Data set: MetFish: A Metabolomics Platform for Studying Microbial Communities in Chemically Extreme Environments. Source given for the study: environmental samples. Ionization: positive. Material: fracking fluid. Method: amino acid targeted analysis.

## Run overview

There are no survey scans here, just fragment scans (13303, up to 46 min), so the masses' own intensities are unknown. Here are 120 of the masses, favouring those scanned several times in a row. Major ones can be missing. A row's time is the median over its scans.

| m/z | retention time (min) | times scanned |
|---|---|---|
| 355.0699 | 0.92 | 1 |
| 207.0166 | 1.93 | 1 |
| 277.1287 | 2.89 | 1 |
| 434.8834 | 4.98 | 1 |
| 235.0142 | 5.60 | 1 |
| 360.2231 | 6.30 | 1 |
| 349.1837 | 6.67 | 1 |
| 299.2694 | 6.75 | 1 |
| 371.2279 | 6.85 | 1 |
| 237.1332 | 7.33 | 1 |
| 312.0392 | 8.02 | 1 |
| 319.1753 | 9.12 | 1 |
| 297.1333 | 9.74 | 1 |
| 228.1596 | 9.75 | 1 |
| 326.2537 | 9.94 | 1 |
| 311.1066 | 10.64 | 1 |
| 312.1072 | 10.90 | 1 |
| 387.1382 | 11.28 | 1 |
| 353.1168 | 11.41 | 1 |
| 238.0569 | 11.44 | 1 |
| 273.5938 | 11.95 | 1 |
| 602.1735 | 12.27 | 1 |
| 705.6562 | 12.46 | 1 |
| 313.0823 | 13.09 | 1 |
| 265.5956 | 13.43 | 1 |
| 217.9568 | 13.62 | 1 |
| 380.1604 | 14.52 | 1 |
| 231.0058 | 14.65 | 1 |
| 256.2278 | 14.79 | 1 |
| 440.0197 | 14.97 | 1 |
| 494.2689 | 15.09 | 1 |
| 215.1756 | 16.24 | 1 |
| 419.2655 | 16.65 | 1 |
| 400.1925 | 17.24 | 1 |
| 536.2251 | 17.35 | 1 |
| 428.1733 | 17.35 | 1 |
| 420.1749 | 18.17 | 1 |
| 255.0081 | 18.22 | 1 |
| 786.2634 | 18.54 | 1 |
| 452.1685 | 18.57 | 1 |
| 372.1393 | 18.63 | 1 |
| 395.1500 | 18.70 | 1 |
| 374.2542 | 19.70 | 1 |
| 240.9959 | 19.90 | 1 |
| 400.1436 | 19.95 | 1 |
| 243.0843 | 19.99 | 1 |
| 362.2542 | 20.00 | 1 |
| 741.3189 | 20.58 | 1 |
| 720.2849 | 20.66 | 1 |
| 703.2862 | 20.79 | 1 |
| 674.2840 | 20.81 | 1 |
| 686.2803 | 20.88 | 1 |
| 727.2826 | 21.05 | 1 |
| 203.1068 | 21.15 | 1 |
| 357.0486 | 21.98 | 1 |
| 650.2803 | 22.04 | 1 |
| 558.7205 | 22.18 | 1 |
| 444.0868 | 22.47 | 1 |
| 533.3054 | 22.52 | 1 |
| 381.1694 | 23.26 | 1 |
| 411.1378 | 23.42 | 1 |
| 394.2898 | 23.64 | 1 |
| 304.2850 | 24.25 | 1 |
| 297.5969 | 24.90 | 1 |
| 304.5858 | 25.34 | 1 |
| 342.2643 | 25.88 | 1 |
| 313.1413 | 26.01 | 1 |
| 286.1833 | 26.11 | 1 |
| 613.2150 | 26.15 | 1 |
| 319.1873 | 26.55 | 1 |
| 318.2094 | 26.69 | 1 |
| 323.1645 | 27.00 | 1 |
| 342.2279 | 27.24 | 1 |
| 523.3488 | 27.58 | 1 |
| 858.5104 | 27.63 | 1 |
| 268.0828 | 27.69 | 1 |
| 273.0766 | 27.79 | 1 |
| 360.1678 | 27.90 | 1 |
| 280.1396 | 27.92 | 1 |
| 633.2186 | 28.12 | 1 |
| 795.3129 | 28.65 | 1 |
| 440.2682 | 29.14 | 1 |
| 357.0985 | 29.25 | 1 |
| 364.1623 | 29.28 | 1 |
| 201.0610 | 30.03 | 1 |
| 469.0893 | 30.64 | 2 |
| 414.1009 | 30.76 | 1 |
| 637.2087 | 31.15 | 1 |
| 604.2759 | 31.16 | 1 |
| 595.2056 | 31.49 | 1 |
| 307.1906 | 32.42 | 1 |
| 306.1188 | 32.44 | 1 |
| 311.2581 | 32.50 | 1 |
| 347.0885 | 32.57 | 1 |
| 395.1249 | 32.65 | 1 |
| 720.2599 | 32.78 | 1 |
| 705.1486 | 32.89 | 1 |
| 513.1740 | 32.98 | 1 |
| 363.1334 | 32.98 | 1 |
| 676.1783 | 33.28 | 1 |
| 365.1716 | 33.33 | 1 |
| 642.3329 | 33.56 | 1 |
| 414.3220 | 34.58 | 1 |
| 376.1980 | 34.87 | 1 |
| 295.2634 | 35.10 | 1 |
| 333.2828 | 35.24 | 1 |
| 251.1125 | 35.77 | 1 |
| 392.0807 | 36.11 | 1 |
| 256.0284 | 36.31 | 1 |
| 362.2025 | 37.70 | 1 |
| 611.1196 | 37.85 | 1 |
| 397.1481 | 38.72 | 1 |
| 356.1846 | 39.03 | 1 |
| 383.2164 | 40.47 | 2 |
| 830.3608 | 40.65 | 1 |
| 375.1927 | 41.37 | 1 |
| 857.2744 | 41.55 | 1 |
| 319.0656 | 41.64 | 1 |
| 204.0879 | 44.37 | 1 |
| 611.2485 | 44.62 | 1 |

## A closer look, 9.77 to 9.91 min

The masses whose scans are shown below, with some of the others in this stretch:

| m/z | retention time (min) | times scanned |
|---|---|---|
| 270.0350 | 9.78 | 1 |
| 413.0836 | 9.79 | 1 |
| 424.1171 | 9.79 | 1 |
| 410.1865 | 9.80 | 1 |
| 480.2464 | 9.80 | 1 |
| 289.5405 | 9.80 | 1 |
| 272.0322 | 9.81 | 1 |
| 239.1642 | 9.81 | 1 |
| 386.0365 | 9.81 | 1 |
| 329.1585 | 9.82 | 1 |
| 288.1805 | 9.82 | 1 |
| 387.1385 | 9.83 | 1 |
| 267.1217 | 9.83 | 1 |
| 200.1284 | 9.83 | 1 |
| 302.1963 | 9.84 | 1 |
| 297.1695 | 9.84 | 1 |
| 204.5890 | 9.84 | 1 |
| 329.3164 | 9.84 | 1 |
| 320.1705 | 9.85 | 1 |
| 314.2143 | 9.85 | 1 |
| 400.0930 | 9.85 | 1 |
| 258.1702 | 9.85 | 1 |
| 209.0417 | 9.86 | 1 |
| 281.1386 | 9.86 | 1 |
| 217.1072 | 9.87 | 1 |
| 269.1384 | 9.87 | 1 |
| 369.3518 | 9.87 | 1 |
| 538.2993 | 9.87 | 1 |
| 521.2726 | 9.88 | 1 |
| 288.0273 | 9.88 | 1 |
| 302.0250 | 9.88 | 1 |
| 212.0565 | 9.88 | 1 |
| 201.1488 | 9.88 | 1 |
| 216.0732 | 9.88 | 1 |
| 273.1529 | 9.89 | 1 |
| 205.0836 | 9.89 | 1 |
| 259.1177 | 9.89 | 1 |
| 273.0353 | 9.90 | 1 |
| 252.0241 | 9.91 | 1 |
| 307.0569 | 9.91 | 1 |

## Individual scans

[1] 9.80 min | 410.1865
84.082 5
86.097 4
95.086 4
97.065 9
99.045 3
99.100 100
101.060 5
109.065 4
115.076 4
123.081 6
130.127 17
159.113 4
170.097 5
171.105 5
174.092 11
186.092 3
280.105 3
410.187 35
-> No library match. Formula: undetermined. Low-mass fragments fit 123.081 C8H11O+, 97.065 C6H9O+.

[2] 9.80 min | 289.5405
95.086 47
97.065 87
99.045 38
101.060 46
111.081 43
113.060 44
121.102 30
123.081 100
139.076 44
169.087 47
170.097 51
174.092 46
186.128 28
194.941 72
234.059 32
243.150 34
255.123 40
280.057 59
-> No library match. Formula: undetermined.

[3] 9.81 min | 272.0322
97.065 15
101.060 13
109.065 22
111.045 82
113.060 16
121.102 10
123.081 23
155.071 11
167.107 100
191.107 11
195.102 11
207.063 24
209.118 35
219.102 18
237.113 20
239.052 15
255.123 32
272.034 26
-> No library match. Formula: undetermined. Low-mass fragments fit 155.071 C8H11O3+, 123.081 C8H11O+, 113.060 C6H9O2+, 111.045 C6H7O2+, 109.065 C7H9O+, 101.060 C5H9O2+, 97.065 C6H9O+.

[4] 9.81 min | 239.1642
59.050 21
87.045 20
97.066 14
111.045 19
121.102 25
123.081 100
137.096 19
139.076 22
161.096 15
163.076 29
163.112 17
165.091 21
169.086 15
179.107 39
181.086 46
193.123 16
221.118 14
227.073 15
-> Best ion formula, uncertain: C14H23O3+. Confidence 0.90.
Annotated peaks:
59.050 C3H7O+
87.045 C4H7O2+
97.066 C6H9O+
111.045 C6H7O2+
121.102 C9H13+
123.081 C8H11O+
137.096 C9H13O+
139.076 C8H11O2+
161.096 C11H13O+
163.112 C11H15O+
165.091 C10H13O2+
169.086 C9H13O3+
179.107 C11H15O2+
181.086 C10H13O3+
193.123 C12H17O2+

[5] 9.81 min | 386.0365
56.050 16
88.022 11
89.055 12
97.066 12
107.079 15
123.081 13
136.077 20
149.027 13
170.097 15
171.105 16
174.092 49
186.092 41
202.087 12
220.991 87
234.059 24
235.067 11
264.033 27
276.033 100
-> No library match. Ranked ion formulas (unconfirmed): C15H16NO7S2+ 0.15; C18H13ClN3O3S+ 0.11. Low-mass fragments fit 136.077 C8H10NO+, 123.081 C8H11O+, 97.066 C6H9O+, 56.050 C3H6N+. Possible markers: 136.077 (tyrosine immonium).

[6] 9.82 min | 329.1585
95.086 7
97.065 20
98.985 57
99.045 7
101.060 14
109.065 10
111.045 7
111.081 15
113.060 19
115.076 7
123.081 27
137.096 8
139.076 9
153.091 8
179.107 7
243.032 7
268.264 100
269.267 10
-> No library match. Formula: undetermined. Low-mass fragments fit 123.081 C8H11O+, 115.076 C6H11O2+, 113.060 C6H9O2+, 111.081 C7H11O+, 111.045 C6H7O2+, 109.065 C7H9O+, 101.060 C5H9O2+, 99.045 C5H7O2+, 97.065 C6H9O+, 95.086 C7H11+.

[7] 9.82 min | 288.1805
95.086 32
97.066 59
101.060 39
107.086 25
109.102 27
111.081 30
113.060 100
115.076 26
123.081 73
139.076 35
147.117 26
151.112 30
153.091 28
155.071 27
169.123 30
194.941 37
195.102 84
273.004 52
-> C14H26NO5+; most likely C14H22O5 as [M+NH4]+. No structure assigned. Confidence 0.87.
Annotated peaks:
95.086 C7H11+
97.066 C6H9O+
101.060 C5H9O2+
107.086 C8H11+
109.102 C8H13+
111.081 C7H11O+
113.060 C6H9O2+
115.076 C6H11O2+
123.081 C8H11O+
139.076 C8H11O2+
147.117 C11H15+
151.112 C10H15O+
153.091 C9H13O2+
155.071 C8H11O3+
169.123 C10H17O2+
195.102 C11H15O3+

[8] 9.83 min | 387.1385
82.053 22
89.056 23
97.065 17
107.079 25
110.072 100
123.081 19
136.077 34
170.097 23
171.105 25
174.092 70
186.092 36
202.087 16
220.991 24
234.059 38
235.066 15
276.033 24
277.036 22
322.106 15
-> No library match. Formula: undetermined. Low-mass fragments fit 136.077 C8H10NO+, 123.081 C8H11O+, 110.072 C5H8N3+, 97.065 C6H9O+. Possible markers: 136.077 (tyrosine immonium), 110.072 (histidine immonium).

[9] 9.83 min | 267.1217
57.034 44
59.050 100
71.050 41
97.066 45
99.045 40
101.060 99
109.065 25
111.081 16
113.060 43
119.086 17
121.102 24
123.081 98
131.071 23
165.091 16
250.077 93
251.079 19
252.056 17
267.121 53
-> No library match. Formula: undetermined. Low-mass fragments fit 131.071 C6H11O3+, 123.081 C8H11O+, 121.102 C9H13+, 119.086 C9H11+, 113.060 C6H9O2+, 111.081 C7H11O+, 109.065 C7H9O+, 101.060 C5H9O2+, 99.045 C5H7O2+, 97.066 C6H9O+, 71.050 C4H7O+, 59.050 C3H7O+, 57.034 C3H5O+.

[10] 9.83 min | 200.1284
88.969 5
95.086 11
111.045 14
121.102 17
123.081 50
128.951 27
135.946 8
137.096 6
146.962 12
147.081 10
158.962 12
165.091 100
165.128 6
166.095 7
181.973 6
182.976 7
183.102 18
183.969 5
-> Best ion formula, uncertain: C10H18NO3+. This spectrum alone may not be enough to confirm it. Confidence 0.68.
Annotated peaks:
95.086 C7H11+
111.045 C6H7O2+
121.102 C9H13+
123.081 C8H11O+
137.096 C9H13O+
147.081 C10H11O+
165.091 C10H13O2+
183.102 C10H15O3+

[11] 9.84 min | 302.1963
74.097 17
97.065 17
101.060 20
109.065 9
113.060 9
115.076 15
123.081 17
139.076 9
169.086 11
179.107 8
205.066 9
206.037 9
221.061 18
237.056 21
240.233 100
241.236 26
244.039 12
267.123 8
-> C15H28NO5+; most likely C15H24O5 as [M+NH4]+. No structure assigned. Much of the strong signal is not assigned to this ion.

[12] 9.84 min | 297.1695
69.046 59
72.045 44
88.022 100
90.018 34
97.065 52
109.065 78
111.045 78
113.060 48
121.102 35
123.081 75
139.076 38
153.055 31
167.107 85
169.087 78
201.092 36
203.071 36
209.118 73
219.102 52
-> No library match. Formula: undetermined. Low-mass fragments fit 153.055 C8H9O3+, 123.081 C8H11O+, 121.102 C9H13+, 113.060 C6H9O2+, 111.045 C6H7O2+, 109.065 C7H9O+, 97.065 C6H9O+, 72.045 C3H6NO+, 69.046 C3H5N2+.

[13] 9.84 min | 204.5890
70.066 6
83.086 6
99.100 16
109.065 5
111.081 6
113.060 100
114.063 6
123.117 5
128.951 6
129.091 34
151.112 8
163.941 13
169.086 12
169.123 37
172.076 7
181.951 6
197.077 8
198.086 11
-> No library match. Formula: undetermined.

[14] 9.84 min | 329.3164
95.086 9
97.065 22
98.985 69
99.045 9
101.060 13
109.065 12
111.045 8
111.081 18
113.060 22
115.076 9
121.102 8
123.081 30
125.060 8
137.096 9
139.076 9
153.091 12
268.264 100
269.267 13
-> C19H41N2O2+; most likely C19H40N2O2 as [M+H]+. No structure assigned. Confidence 0.84.
Annotated peaks:
95.086 C7H11+
97.065 C6H9O+
99.045 C5H7O2+
101.060 C5H9O2+
109.065 C7H9O+
111.045 C6H7O2+
111.081 C7H11O+
113.060 C6H9O2+
115.076 C6H11O2+
121.102 C9H13+
123.081 C8H11O+
125.060 C7H9O2+
137.096 C9H13O+
139.076 C8H11O2+
153.091 C9H13O2+
268.264 C17H34NO+

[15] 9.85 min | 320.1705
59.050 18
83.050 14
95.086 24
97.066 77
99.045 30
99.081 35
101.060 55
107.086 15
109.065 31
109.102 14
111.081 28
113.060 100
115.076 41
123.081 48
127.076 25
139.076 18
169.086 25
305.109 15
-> C14H26NO7+; most likely C14H22O7 as [M+NH4]+. No structure assigned. Confidence 0.94.
Annotated peaks:
59.050 C3H7O+
83.050 C5H7O+
95.086 C7H11+
97.066 C6H9O+
99.045 C5H7O2+
99.081 C6H11O+
101.060 C5H9O2+
107.086 C8H11+
109.065 C7H9O+
109.102 C8H13+
111.081 C7H11O+
113.060 C6H9O2+
115.076 C6H11O2+
123.081 C8H11O+
127.076 C7H11O2+
139.076 C8H11O2+
169.086 C9H13O3+

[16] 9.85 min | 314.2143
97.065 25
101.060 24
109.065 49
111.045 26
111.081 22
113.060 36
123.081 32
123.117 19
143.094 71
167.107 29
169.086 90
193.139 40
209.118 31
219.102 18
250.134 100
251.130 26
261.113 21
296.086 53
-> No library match. Formula: undetermined. Low-mass fragments fit 123.117 C9H15+, 113.060 C6H9O2+, 111.081 C7H11O+, 111.045 C6H7O2+, 109.065 C7H9O+, 101.060 C5H9O2+, 97.065 C6H9O+.

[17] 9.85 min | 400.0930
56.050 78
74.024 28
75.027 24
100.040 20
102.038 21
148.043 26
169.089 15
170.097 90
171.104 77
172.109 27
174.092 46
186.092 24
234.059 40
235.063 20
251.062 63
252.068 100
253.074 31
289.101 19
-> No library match. Formula: undetermined. Low-mass fragments fit 100.040 C4H6NO2+, 74.024 C2H4NO2+, 56.050 C3H6N+.

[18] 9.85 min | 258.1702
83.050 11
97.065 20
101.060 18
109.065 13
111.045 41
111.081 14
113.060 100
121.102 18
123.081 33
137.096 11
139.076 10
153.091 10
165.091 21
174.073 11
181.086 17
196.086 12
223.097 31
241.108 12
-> Best ion formula, uncertain: C13H24NO4+. Confidence 0.77.
Annotated peaks:
83.050 C5H7O+
97.065 C6H9O+
101.060 C5H9O2+
109.065 C7H9O+
111.045 C6H7O2+
111.081 C7H11O+
113.060 C6H9O2+
121.102 C9H13+
123.081 C8H11O+
137.096 C9H13O+
139.076 C8H11O2+
153.091 C9H13O2+
165.091 C10H13O2+
181.086 C10H13O3+

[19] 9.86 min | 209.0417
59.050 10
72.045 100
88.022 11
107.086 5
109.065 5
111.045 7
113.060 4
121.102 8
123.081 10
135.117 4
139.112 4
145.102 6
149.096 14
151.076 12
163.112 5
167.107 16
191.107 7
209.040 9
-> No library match. Ranked ion formulas (unconfirmed): C6H13N2O2S2+ 0.13. Low-mass fragments fit 111.045 C6H7O2+, 59.050 C3H7O+.

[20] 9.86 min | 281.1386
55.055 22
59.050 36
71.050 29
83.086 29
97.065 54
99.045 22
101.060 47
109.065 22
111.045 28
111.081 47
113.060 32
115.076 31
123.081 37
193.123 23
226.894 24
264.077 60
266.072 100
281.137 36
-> Best ion formula, uncertain: C15H21O5+. Confidence 0.84.
Annotated peaks:
55.055 C4H7+
59.050 C3H7O+
71.050 C4H7O+
83.086 C6H11+
97.065 C6H9O+
99.045 C5H7O2+
101.060 C5H9O2+
109.065 C7H9O+
111.045 C6H7O2+
111.081 C7H11O+
113.060 C6H9O2+
115.076 C6H11O2+
123.081 C8H11O+
193.123 C12H17O2+
281.137 precursor

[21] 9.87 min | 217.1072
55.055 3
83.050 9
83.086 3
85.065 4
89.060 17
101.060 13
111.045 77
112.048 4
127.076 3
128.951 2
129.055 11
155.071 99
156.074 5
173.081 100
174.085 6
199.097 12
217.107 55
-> The ion is C10H17O5+. Confidence 0.99.
Annotated peaks:
83.050 C5H7O+
89.060 C4H9O2+
101.060 C5H9O2+
111.045 C6H7O2+
129.055 C6H9O3+
155.071 C8H11O3+
173.081 C8H13O4+
199.097 C10H15O4+
217.107 precursor

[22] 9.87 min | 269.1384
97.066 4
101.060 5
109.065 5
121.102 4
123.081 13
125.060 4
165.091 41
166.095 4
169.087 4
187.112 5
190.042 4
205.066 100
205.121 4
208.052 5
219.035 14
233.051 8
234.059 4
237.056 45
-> Best ion formula, uncertain: C14H21O5+. This ion alone may not settle the call. Much of the strong signal is not assigned to this ion.

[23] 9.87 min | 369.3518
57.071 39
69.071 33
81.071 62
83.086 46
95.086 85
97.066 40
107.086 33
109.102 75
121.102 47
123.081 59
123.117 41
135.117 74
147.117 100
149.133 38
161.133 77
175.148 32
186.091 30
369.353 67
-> The ion is C27H45+. Confidence 1.00.
Annotated peaks:
57.071 C4H9+
69.071 C5H9+
81.071 C6H9+
83.086 C6H11+
95.086 C7H11+
107.086 C8H11+
109.102 C8H13+
121.102 C9H13+
123.117 C9H15+
135.117 C10H15+
147.117 C11H15+
149.133 C11H17+
161.133 C12H17+
175.148 C13H19+
369.353 precursor

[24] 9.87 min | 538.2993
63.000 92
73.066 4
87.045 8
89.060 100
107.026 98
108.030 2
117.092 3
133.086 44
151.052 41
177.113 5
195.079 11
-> C22H49ClNO11+; most likely C22H45ClO11 as [M+NH4]+. No structure assigned. Confidence 0.93.
Ranked candidates for C22H45ClO11 [M+NH4]+:
OCCOCCOCCOCCOCCOCCOCCOCCOCCOCCOCCCl, p=46%
not listed, p=54%
Annotated peaks:
63.000 C2H4Cl+
87.045 C4H7O2+
89.060 C4H9O2+
107.026 C4H8ClO+
133.086 C6H13O3+
151.052 C6H12ClO2+
177.113 C8H17O4+
195.079 C8H16ClO3+

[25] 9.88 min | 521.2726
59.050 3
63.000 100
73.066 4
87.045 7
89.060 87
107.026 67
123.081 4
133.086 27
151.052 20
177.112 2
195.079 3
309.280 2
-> Comes out with scan 24, and together they fit one molecule, C22H45ClO11, as [M+NH4]+ there and [M+H]+ here. So this ion is probably C22H46ClO11+.
Annotated peaks:
63.000 C2H4Cl+
87.045 C4H7O2+
89.060 C4H9O2+
107.026 C4H8ClO+
133.086 C6H13O3+
151.052 C6H12ClO2+

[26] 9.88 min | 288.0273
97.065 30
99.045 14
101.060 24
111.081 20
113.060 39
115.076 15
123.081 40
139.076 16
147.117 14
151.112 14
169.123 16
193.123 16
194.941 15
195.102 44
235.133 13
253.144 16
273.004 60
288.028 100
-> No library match. Formula: undetermined. Low-mass fragments fit 123.081 C8H11O+, 113.060 C6H9O2+, 101.060 C5H9O2+, 99.045 C5H7O2+, 97.065 C6H9O+.

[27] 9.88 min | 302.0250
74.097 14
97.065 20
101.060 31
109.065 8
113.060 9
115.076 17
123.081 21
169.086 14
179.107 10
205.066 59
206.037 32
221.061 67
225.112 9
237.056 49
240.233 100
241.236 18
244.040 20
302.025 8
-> Likely metal adduct ion. Confidence 0.62.

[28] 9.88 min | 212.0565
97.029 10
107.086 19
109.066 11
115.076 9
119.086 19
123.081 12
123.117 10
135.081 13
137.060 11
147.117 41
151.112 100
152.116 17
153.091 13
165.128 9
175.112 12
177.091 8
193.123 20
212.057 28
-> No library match. Formula: undetermined. Low-mass fragments fit 109.066 C7H9O+, 97.029 C5H5O2+.

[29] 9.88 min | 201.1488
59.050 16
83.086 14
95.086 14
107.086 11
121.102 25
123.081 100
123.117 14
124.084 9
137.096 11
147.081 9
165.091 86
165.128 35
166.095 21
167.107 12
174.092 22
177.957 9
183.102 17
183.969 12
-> The ion is C11H21O3+. Confidence 0.98.
Annotated peaks:
59.050 C3H7O+
83.086 C6H11+
95.086 C7H11+
107.086 C8H11+
121.102 C9H13+
123.081 C8H11O+
123.117 C9H15+
137.096 C9H13O+
165.128 C11H17O+
167.107 C10H15O2+

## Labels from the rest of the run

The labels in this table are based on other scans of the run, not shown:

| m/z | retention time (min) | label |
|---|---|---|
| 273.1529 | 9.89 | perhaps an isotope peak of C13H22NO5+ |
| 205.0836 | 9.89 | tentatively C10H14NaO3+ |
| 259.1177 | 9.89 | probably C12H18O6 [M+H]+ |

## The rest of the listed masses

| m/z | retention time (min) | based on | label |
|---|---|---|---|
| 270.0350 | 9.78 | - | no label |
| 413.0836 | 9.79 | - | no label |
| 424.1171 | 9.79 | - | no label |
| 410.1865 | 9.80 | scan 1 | no label |
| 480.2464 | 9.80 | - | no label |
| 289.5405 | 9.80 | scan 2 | no label |
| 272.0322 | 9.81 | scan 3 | no label |
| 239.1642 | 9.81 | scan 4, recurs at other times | tentatively C14H23O3+ (perhaps background, or a peak's tail) |
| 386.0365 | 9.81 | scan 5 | no label |
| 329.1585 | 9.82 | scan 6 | no label |
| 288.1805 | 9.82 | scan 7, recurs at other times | probably C14H22O5 [M+NH4]+ (perhaps background, or a peak's tail) |
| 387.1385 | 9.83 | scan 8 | no label |
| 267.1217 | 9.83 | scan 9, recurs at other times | no label (perhaps background, or a peak's tail) |
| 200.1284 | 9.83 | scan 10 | tentatively C10H18NO3+ |
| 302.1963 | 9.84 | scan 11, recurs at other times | probably C15H24O5 [M+NH4]+ (the spectrum may be mixed) (perhaps background, or a peak's tail) |
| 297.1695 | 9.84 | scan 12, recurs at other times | no label (perhaps background, or a peak's tail) |
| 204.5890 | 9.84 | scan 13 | no label |
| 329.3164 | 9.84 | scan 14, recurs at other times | probably C19H40N2O2 [M+H]+ (perhaps background, or a peak's tail) |
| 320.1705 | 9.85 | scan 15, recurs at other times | probably C14H22O7 [M+NH4]+ (perhaps background, or a peak's tail) |
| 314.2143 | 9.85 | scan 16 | no label |
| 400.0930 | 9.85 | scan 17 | no label |
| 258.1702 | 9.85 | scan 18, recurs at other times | tentatively C13H24NO4+ (perhaps background, or a peak's tail) |
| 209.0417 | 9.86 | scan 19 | no label |
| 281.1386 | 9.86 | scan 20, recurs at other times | tentatively C15H21O5+ (perhaps background, or a peak's tail) |
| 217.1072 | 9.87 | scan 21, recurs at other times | C10H17O5+ (perhaps background, or a peak's tail) |
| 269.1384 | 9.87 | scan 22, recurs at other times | tentatively C14H21O5+ (the spectrum may be mixed) (perhaps background, or a peak's tail) |
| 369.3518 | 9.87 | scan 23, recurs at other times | C27H45+ (perhaps background, or a peak's tail) |
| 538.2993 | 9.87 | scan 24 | probably C22H45ClO11 [M+NH4]+ |
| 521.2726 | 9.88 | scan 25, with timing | probably [M+H]+ of the molecule that gives 538.2993 (C22H45ClO11) |
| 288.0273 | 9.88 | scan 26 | no label |
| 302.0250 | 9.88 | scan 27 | probably a metal adduct ion |
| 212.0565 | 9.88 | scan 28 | no label |
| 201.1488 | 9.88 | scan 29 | C11H21O3+ |
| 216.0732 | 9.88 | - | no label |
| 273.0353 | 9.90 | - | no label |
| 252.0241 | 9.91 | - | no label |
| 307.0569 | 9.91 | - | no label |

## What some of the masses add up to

- At 9.87 min, 2 masses probably come from one molecule, C22H45ClO11: 538.2993 [M+NH4]+ and 521.2726 [M+H]+.